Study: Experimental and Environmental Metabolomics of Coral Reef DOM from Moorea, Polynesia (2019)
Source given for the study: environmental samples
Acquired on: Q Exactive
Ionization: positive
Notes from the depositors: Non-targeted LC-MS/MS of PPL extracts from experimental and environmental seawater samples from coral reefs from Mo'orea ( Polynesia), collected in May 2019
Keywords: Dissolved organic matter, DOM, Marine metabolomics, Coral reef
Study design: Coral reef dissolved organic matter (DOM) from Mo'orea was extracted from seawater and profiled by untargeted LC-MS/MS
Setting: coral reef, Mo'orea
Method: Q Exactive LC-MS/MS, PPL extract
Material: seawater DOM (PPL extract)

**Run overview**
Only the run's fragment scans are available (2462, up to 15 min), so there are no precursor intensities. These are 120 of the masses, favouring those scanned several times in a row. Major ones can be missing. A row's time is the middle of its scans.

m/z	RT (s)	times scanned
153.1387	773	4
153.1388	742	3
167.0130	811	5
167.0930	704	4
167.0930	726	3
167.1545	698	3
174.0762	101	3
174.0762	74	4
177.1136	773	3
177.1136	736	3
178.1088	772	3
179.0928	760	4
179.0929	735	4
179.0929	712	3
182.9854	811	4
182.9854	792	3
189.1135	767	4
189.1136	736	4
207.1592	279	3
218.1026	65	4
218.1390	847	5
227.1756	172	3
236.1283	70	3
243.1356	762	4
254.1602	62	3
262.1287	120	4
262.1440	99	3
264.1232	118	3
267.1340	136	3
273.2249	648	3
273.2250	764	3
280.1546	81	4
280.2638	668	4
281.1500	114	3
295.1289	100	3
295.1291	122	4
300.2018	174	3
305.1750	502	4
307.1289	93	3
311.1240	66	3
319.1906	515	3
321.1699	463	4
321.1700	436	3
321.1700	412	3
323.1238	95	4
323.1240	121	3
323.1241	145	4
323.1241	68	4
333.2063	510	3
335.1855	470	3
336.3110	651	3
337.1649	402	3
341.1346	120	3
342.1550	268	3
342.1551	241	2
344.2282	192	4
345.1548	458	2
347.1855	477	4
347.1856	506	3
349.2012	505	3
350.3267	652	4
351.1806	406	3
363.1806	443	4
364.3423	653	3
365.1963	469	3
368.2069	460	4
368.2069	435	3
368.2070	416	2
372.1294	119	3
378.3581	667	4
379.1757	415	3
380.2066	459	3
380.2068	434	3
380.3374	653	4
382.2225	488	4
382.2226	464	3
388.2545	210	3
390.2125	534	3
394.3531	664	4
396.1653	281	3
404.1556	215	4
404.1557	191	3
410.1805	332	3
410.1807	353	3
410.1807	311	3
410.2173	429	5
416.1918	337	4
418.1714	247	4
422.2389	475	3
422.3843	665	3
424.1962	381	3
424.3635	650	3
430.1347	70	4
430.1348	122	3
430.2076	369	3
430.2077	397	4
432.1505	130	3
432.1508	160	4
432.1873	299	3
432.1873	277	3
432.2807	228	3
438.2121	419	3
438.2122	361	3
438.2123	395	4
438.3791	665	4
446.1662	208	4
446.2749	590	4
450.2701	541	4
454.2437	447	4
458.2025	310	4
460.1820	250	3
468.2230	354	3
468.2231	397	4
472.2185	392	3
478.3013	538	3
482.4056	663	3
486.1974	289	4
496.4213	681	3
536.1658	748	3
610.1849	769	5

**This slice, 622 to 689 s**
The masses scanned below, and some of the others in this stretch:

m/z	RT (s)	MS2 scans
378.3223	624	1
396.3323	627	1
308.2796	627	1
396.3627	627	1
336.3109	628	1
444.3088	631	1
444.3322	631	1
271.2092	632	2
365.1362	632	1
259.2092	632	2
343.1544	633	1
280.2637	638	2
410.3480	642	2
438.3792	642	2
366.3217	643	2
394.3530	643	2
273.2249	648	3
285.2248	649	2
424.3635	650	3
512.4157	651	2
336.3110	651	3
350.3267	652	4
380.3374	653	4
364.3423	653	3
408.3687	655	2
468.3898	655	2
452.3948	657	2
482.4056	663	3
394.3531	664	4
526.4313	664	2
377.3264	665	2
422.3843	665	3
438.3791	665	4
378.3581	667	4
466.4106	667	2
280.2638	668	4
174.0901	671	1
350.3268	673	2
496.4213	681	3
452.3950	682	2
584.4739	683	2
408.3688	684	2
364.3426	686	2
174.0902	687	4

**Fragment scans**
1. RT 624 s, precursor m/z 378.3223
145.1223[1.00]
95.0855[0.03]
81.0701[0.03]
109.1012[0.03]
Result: By mass alone: 145.1223 C8H17O2+. Tentative formulas, best first: C20H44NO5+ 0.79.

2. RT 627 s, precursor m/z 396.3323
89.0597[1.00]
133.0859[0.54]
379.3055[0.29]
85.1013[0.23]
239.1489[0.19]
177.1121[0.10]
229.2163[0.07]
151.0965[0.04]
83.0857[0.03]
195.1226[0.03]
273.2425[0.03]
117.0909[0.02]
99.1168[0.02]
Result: [M+NH4]+ of C20H42O6; a weak lead is 2-[2-[2-[2-(2-decoxyethoxy)ethoxy]ethoxy]ethoxy]ethanol, CCCCCCCCCCOCCOCCOCCOCCOCCO or something close to it.
Peak formulas, by exact mass: 85.1013: C6H13+; 89.0597: C4H9O2+; 133.0859: C6H13O3+; 151.0965: C6H15O4+; 177.1121: C8H17O4+; 239.1489: C10H23O6+; 379.3055: C20H43O6+ (NH3 lost)

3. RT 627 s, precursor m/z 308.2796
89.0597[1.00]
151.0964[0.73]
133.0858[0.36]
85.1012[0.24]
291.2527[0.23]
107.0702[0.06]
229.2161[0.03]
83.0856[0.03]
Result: [M+NH4]+ of C16H34O4; a weak lead is 2-[2-(2-decoxyethoxy)ethoxy]ethanol, CCCCCCCCCCOCCOCCOCCO or something close to it.
Peak formulas, by exact mass: 85.1012: C6H13+; 107.0702: C4H11O3+; 151.0964: C6H15O4+; 291.2527: C16H35O4+ (NH3 lost)

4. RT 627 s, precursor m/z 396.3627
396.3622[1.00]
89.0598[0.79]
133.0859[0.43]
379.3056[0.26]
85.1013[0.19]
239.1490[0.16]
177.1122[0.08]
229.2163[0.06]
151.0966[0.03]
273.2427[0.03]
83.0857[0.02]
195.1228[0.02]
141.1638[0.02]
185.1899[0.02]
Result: By mass alone: 133.0859 C6H13O3+, 89.0598 C4H9O2+, 85.1013 C6H13+. Commonly read as 133.0859 (polyethylene glycol unit), 89.0598 (polyethylene glycol unit), though other structures fit.

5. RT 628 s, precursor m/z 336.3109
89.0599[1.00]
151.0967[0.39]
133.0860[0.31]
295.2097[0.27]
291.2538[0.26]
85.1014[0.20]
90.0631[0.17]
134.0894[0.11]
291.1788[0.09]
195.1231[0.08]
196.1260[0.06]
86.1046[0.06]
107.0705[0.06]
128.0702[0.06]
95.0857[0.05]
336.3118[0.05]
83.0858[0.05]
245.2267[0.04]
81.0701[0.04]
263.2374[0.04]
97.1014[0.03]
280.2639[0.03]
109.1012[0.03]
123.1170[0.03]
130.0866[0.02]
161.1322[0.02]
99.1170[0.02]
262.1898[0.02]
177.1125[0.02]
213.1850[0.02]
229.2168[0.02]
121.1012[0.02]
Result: [M+NH4]+ of C18H38O4; a weak lead is Triethylene Glycol Monododecyl Ether, CCCCCCCCCCCCOCCOCCOCCO or something close to it.
Peak formulas, by exact mass: 83.0858: C6H11+; 85.1014: C6H13+; 95.0857: C7H11+; 107.0705: C4H11O3+; 151.0967: C6H15O4+; 291.2538: C16H35O4+ (C2H7N lost); 336.3118: precursor

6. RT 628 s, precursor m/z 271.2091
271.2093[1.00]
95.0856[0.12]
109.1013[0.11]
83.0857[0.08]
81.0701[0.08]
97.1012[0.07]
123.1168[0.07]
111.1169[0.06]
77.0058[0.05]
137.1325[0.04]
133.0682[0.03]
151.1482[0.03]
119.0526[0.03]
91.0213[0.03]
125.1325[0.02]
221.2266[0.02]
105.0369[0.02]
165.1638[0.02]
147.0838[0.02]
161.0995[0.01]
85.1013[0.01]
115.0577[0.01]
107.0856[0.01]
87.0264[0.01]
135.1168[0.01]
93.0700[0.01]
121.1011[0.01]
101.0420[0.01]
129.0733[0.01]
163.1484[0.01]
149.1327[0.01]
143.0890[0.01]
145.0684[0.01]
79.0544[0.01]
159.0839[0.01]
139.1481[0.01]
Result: C16H31OS+; most likely C16H30OS as [M+H]+. No structure assigned.
Peak formulas, by exact mass: 77.0058: C2H5OS+; 79.0544: C6H7+; 81.0701: C6H9+; 83.0857: C6H11+; 85.1013: C6H13+; 87.0264: C4H7S+; 91.0213: C3H7OS+; 93.0700: C7H9+; 95.0856: C7H11+; 97.1012: C7H13+; 101.0420: C5H9S+; 105.0369: C4H9OS+; 107.0856: C8H11+; 109.1013: C8H13+; 111.1169: C8H15+; 115.0577: C6H11S+; 119.0526: C5H11OS+; 121.1011: C9H13+; 123.1168: C9H15+; 125.1325: C9H17+; 129.0733: C7H13S+; 133.0682: C6H13OS+; 135.1168: C10H15+; 137.1325: C10H17+; 139.1481: C10H19+; 143.0890: C8H15S+; 145.0684: C7H13OS+; 147.0838: C7H15OS+; 149.1327: C11H17+; 151.1482: C11H19+; 159.0839: C8H15OS+; 161.0995: C8H17OS+; 163.1484: C12H19+; 165.1638: C12H21+; 221.2266: C16H29+ (H2OS lost); 271.2093: precursor

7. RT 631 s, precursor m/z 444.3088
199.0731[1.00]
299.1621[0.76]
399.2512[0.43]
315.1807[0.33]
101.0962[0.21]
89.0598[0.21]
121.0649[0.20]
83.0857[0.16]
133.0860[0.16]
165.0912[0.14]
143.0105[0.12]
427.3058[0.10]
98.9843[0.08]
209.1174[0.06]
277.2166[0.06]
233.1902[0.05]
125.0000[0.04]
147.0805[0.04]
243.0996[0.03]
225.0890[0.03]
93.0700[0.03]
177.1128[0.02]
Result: Ion formula probably C20H47NO7P+. This scan alone may not settle the call.
Peak formulas, by exact mass: 83.0857: C6H11+; 89.0598: C4H9O2+; 98.9843: H4O4P+; 101.0962: C6H13O+; 121.0649: C8H9O+; 125.0000: C2H6O4P+; 133.0860: C6H13O3+; 143.0105: C2H8O5P+; 165.0912: C10H13O2+; 199.0731: C6H16O5P+; 209.1174: C12H17O3+; 233.1902: C16H25O+; 277.2166: C18H29O2+; 299.1621: C12H28O6P+; 399.2512: C18H40O7P+ (C2H7N lost)

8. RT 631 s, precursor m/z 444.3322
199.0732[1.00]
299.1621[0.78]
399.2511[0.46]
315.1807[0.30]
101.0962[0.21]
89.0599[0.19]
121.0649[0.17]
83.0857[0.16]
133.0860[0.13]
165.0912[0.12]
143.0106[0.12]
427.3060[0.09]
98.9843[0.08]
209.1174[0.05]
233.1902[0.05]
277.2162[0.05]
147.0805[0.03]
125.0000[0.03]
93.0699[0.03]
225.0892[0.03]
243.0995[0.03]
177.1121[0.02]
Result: C24H46NO6+; most likely C24H42O6 as [M+NH4]+. No structure assigned. Much of the strong signal is not assigned to this ion.

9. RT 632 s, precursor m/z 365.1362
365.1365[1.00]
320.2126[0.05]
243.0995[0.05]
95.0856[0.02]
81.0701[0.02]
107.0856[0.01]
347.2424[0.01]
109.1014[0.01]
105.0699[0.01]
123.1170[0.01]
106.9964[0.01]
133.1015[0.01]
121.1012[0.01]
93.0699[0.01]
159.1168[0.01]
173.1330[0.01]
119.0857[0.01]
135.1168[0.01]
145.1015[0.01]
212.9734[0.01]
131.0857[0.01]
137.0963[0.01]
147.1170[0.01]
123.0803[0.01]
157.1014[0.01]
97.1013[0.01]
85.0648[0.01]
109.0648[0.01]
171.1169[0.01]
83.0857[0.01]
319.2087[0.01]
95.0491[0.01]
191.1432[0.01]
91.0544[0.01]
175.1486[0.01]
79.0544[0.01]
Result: C20H22NaO5+; most likely C20H22O5 as [M+Na]+. No structure assigned.
Peak formulas, by exact mass: 79.0544: C6H7+; 81.0701: C6H9+; 83.0857: C6H11+; 85.0648: C5H9O+; 91.0544: C7H7+; 93.0699: C7H9+; 95.0491: C6H7O+; 95.0856: C7H11+; 97.1013: C7H13+; 105.0699: C8H9+; 107.0856: C8H11+; 109.0648: C7H9O+; 109.1014: C8H13+; 119.0857: C9H11+; 121.1012: C9H13+; 123.0803: C8H11O+; 123.1170: C9H15+; 131.0857: C10H11+; 133.1015: C10H13+; 135.1168: C10H15+; 137.0963: C9H13O+; 145.1015: C11H13+; 147.1170: C11H15+; 157.1014: C12H13+; 159.1168: C12H15+; 171.1169: C13H15+; 173.1330: C13H17+; 175.1486: C13H19+; 191.1432: C13H19O+; 243.0995: C13H16NaO3+; 365.1365: precursor

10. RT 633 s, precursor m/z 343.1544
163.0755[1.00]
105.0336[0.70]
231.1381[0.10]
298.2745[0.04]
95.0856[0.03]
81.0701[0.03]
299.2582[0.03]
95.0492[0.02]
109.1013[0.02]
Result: Appears at about the same time as scan 9, and the two masses fit one molecule, C20H22O5, as [M+Na]+ there and [M+H]+ here. Tentatively Di(propylene glycol) dibenzoate, CC(COCC(C)OC(=O)c1ccccc1)OC(=O)c1ccccc1 (C20H22O5, [M+H]+). Likely class: Benzene and substituted derivatives.
Peak formulas, by exact mass: 105.0336: C7H5O+; 163.0755: C10H11O2+; 231.1381: C15H19O2+
Structure candidates for C20H22O5 [M+H]+, most likely first: Di(propylene glycol) dibenzoate, CC(COCC(C)OC(=O)c1ccccc1)OC(=O)c1ccccc1, p=0.51; 2-(2-benzoyloxypropoxy)propyl benzoate, CC(COC(=O)c1ccccc1)OCC(C)OC(=O)c1ccccc1, p=0.22; 3-(3-benzoyloxypropoxy)propyl benzoate, O=C(OCCCOCCCOC(=O)c1ccccc1)c1ccccc1, p=0.12; 2-(1-benzoyloxypropan-2-yloxy)propyl benzoate, CC(COC(=O)c1ccccc1)OC(C)COC(=O)c1ccccc1, p=0.06; not listed, p=0.09

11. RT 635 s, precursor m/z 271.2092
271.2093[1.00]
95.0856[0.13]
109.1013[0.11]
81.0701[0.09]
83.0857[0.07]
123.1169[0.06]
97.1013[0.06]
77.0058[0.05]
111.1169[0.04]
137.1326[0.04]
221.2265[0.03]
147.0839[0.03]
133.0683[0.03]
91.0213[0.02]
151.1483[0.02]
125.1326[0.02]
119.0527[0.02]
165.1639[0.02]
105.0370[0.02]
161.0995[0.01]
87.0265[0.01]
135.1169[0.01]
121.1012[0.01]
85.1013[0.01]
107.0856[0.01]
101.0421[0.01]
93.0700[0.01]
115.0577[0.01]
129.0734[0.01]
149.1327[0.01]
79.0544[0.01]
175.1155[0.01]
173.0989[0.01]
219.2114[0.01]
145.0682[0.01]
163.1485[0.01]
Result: C16H31OS+; most likely C16H30OS as [M+H]+. No structure assigned.
Peak formulas, by exact mass: 77.0058: C2H5OS+; 79.0544: C6H7+; 81.0701: C6H9+; 83.0857: C6H11+; 85.1013: C6H13+; 87.0265: C4H7S+; 91.0213: C3H7OS+; 93.0700: C7H9+; 95.0856: C7H11+; 97.1013: C7H13+; 101.0421: C5H9S+; 105.0370: C4H9OS+; 107.0856: C8H11+; 109.1013: C8H13+; 111.1169: C8H15+; 115.0577: C6H11S+; 119.0527: C5H11OS+; 121.1012: C9H13+; 123.1169: C9H15+; 125.1326: C9H17+; 129.0734: C7H13S+; 133.0683: C6H13OS+; 135.1169: C10H15+; 137.1326: C10H17+; 145.0682: C7H13OS+; 147.0839: C7H15OS+; 149.1327: C11H17+; 151.1483: C11H19+; 161.0995: C8H17OS+; 163.1485: C12H19+; 165.1639: C12H21+; 173.0989: C9H17OS+ (C7H14 lost); 175.1155: C9H19OS+ (C7H12 lost); 219.2114: C16H27+; 221.2265: C16H29+ (H2OS lost); 271.2093: precursor

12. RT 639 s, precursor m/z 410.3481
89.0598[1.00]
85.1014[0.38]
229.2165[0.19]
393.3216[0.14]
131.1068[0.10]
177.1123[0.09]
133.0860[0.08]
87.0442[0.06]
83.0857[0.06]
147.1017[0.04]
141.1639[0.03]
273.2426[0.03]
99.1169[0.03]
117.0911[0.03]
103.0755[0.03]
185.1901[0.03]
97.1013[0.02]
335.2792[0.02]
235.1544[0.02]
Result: [M+NH4]+ of C21H44O6; a weak lead is 2-[2-[2-[2-(2-undecoxyethoxy)ethoxy]ethoxy]ethoxy]ethanol, CCCCCCCCCCCOCCOCCOCCOCCOCCO or something close to it.
Peak formulas, by exact mass: 83.0857: C6H11+; 85.1014: C6H13+; 87.0442: C4H7O2+; 131.1068: C7H15O2+; 147.1017: C7H15O3+; 393.3216: C21H45O6+ (NH3 lost)

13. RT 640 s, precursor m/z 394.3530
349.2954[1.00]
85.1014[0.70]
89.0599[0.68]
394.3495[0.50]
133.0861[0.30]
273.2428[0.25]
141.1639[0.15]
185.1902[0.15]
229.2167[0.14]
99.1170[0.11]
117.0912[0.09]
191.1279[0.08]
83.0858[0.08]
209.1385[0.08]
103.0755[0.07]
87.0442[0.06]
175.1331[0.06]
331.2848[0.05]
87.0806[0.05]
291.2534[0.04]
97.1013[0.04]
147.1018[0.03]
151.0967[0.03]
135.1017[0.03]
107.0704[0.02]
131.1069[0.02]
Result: C21H48NO5+; most likely C21H44O5 as [M+NH4]+. No structure assigned. This scan alone may not settle the call.
Peak formulas, by exact mass: 83.0858: C6H11+; 85.1014: C6H13+; 87.0442: C4H7O2+; 87.0806: C5H11O+; 99.1170: C7H15+; 103.0755: C5H11O2+; 117.0912: C6H13O2+; 141.1639: C10H21+; 175.1331: C9H19O3+; 185.1902: C12H25O+; 191.1279: C9H19O4+; 209.1385: C9H21O5+; 291.2534: C16H35O4+; 331.2848: C19H39O4+; 349.2954: C19H41O5+ (C2H7N lost); 394.3495: precursor

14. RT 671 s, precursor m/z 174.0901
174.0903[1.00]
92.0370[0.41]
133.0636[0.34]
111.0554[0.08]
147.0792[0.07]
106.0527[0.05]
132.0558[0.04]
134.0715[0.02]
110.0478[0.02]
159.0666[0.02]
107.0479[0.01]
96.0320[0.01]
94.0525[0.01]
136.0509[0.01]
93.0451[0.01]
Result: Precursor loses HCN to 147.0792. By mass alone: 134.0715 C7H8N3+, 132.0558 C7H6N3+.

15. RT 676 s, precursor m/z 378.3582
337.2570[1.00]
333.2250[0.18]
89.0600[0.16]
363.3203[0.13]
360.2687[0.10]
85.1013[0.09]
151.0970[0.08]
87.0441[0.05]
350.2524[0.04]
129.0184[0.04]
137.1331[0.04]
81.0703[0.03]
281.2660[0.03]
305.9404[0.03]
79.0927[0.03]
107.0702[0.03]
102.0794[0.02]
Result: Ion formula probably C21H48NO4+. Much of the strong signal is not assigned to this ion.

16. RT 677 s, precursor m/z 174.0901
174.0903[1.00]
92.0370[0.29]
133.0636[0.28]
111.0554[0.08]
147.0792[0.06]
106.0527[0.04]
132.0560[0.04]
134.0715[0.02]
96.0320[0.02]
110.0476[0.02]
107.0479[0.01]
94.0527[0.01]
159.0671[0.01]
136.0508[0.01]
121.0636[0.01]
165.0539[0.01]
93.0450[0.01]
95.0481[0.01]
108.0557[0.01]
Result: Precursor loses HCN to 147.0792. By mass alone: 134.0715 C7H8N3+, 132.0560 C7H6N3+.

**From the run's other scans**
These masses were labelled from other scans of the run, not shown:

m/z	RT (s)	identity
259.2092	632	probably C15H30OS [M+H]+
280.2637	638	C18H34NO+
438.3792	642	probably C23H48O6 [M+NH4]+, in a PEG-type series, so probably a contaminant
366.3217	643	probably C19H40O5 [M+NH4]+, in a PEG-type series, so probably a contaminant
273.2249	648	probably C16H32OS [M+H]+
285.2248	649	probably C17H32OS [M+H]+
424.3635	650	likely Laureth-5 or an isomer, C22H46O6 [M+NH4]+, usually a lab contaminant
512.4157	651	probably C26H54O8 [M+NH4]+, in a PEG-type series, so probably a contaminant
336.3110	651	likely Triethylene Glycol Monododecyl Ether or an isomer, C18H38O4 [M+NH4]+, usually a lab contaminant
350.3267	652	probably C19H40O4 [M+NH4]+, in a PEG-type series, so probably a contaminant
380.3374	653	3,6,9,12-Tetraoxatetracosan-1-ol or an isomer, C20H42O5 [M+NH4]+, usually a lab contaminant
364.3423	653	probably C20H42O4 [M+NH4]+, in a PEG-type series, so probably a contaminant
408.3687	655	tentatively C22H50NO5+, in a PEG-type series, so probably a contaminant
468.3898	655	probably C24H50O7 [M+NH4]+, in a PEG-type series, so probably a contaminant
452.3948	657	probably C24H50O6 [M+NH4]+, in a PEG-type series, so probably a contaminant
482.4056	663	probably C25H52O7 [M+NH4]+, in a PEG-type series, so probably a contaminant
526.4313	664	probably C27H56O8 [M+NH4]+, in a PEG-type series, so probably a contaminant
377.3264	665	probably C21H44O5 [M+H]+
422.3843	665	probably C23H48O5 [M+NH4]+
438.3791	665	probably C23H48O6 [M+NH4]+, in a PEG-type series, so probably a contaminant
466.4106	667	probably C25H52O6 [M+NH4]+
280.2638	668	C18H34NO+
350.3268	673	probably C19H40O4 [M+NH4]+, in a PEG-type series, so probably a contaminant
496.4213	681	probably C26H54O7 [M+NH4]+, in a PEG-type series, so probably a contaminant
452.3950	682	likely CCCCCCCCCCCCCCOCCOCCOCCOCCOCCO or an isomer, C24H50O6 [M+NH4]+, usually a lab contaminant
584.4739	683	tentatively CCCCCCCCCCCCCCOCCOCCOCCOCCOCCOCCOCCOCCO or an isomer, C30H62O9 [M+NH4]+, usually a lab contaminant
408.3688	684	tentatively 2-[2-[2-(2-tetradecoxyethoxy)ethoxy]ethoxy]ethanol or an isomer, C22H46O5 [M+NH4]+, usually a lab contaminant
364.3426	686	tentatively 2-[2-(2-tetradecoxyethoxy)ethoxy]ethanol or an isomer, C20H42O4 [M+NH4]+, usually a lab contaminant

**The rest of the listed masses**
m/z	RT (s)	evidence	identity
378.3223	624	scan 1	unassigned
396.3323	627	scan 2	tentatively 2-[2-[2-[2-(2-decoxyethoxy)ethoxy]ethoxy]ethoxy]ethanol or an isomer, C20H42O6 [M+NH4]+, usually a lab contaminant
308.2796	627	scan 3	tentatively 2-[2-(2-decoxyethoxy)ethoxy]ethanol or an isomer, C16H34O4 [M+NH4]+, usually a lab contaminant
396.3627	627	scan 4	unassigned
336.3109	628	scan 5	tentatively Triethylene Glycol Monododecyl Ether or an isomer, C18H38O4 [M+NH4]+, usually a lab contaminant
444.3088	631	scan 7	tentatively C20H47NO7P+
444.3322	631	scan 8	probably C24H42O6 [M+NH4]+ (the spectrum may be mixed)
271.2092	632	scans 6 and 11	probably C16H30OS [M+H]+
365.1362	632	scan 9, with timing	probably [M+Na]+ of the molecule that gives 343.1544 (tentatively Di(propylene glycol) dibenzoate), usually a lab contaminant
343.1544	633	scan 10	tentatively Di(propylene glycol) dibenzoate, C20H22O5 [M+H]+, usually a lab contaminant
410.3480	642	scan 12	tentatively 2-[2-[2-[2-(2-undecoxyethoxy)ethoxy]ethoxy]ethoxy]ethanol or an isomer, C21H44O6 [M+NH4]+, usually a lab contaminant
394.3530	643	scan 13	probably C21H44O5 [M+NH4]+, in a PEG-type series, so probably a contaminant
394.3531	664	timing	probably [M+NH4]+ of the molecule that gives 377.3264 (C21H44O5)
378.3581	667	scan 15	tentatively C21H48NO4+ (the spectrum may be mixed)
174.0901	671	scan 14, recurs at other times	unassigned (perhaps background, or a peak's tail)
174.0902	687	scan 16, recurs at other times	unassigned (perhaps background, or a peak's tail)

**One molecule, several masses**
- At 633 s, 2 masses probably come from one molecule, tentatively Di(propylene glycol) dibenzoate (C20H22O5), usually a lab contaminant: 343.1544 [M+H]+ and 365.1362 [M+Na]+.
- At 665 s, 2 masses probably come from one molecule, C21H44O5: 377.3264 [M+H]+ and 394.3531 [M+NH4]+.